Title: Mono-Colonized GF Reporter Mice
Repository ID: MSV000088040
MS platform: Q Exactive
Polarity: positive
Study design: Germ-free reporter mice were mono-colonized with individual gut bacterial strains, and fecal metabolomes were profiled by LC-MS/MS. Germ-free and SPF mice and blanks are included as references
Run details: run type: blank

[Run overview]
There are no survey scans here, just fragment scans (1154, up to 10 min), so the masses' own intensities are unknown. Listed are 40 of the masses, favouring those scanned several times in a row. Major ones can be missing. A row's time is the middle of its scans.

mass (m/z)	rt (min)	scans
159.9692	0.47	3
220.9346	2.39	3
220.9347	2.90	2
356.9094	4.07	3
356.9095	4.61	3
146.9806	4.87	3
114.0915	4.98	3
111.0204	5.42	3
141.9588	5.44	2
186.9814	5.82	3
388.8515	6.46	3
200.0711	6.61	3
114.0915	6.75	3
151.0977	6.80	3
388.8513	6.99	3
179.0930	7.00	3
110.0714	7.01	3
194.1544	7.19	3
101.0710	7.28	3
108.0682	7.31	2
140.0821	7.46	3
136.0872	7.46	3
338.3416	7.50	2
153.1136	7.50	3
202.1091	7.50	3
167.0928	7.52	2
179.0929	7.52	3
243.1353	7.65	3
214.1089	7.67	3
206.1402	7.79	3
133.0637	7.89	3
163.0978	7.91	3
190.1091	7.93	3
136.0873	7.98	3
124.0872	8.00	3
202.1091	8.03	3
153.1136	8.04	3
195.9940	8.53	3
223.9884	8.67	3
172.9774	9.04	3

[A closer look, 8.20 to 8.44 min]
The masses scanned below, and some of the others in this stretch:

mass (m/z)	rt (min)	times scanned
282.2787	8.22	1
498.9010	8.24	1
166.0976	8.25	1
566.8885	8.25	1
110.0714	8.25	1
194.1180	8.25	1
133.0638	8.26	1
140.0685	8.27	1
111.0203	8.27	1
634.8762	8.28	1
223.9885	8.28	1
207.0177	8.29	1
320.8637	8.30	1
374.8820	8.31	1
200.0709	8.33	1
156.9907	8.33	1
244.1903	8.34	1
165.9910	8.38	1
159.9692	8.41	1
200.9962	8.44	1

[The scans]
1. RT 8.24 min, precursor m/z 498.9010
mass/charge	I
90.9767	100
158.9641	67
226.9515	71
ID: Likely salt cluster ion.

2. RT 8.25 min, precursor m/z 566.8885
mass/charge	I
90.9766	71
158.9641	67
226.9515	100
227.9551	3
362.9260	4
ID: Likely salt cluster ion.

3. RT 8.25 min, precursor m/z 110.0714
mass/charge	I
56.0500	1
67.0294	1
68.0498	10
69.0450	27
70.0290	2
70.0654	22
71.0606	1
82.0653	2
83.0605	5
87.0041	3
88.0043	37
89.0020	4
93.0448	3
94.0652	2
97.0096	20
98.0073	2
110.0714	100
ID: Ion formula C5H8N3+; adduct and structure open.
Annotated peaks:
  m/z 68.0498 C4H6N+ loss of CH2N2
  m/z 69.0450 C3H5N2+ loss of C2H3N
  m/z 70.0654 C4H8N+ loss of CN2
  m/z 83.0605 C4H7N2+ loss of HCN
  m/z 93.0448 C5H5N2+ loss of NH3
  m/z 110.0714 precursor

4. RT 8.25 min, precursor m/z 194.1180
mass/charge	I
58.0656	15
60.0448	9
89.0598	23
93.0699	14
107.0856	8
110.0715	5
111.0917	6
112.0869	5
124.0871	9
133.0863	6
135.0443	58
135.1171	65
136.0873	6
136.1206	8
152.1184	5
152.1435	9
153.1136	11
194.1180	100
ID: Ion formula probably C11H16NO2+. A better scan would help confirm this.
Structure candidates, most likely first:
  (3-carboxyphenyl)methyl-trimethylazanium, C[N+](C)(C)Cc1cccc(C(=O)O)c1 as [M]+ (0.24)
  (4-carboxyphenyl)methyl-trimethylazanium, C[N+](C)(C)Cc1ccc(C(=O)O)cc1 as [M]+ (0.13)
  1,3-Benzodioxolylbutanamine, CCC(N)Cc1ccc2c(c1)OCO2 as [M+H]+ (0.05)
  none of these (0.58)
Annotated peaks:
  m/z 58.0656 C3H8N+
  m/z 60.0448 C2H6NO+
  m/z 93.0699 C7H9+
  m/z 107.0856 C8H11+ loss of C3H5NO2
  m/z 135.0443 C8H7O2+ loss of C3H9N
  m/z 135.1171 C10H15+ loss of CHNO2
  m/z 194.1180 precursor

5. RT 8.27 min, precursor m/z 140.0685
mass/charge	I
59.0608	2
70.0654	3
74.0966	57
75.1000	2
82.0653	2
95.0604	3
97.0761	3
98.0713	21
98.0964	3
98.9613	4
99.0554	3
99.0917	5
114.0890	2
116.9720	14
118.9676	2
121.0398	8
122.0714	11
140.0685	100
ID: By mass alone: 99.0554 C4H7N2O+, 98.0713 C4H8N3+.

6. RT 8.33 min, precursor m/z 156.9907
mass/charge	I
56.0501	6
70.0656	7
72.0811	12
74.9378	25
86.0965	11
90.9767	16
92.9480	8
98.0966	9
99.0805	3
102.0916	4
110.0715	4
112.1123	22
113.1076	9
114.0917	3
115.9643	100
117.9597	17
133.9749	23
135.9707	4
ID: Likely inorganic or metal-containing ion. A better scan would help confirm this.

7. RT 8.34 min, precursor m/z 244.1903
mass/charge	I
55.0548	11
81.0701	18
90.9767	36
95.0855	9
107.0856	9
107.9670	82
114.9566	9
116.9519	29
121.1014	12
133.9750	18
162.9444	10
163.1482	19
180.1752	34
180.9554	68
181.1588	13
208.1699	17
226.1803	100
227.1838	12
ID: C13H26NO3+; most likely C13H25NO3 as [M+H]+. No structure assigned. Some main peaks are unassigned, so the spectrum may be mixed.

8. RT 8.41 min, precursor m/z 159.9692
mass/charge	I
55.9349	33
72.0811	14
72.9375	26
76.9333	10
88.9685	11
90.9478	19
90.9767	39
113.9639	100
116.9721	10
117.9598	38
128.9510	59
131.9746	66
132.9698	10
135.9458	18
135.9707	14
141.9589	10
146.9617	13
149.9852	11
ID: Likely inorganic or metal-containing ion.

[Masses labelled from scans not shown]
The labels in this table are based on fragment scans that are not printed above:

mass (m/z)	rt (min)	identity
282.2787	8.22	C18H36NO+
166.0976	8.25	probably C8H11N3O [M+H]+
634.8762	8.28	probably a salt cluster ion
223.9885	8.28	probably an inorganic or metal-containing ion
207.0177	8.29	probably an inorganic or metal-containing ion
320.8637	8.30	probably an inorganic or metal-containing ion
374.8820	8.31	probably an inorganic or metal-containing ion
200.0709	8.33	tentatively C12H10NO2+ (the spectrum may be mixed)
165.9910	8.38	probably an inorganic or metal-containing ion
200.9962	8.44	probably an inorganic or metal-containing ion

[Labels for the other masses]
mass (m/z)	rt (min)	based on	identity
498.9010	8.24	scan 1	probably a salt cluster ion
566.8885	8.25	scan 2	probably a salt cluster ion
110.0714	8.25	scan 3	C5H8N3+
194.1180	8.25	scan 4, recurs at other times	tentatively C11H16NO2+ (perhaps background, or a peak's tail)
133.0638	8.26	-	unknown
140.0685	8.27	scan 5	unknown
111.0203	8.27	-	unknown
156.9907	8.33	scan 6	probably an inorganic or metal-containing ion
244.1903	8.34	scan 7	probably C13H25NO3 [M+H]+ (the spectrum may be mixed)
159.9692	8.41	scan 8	probably an inorganic or metal-containing ion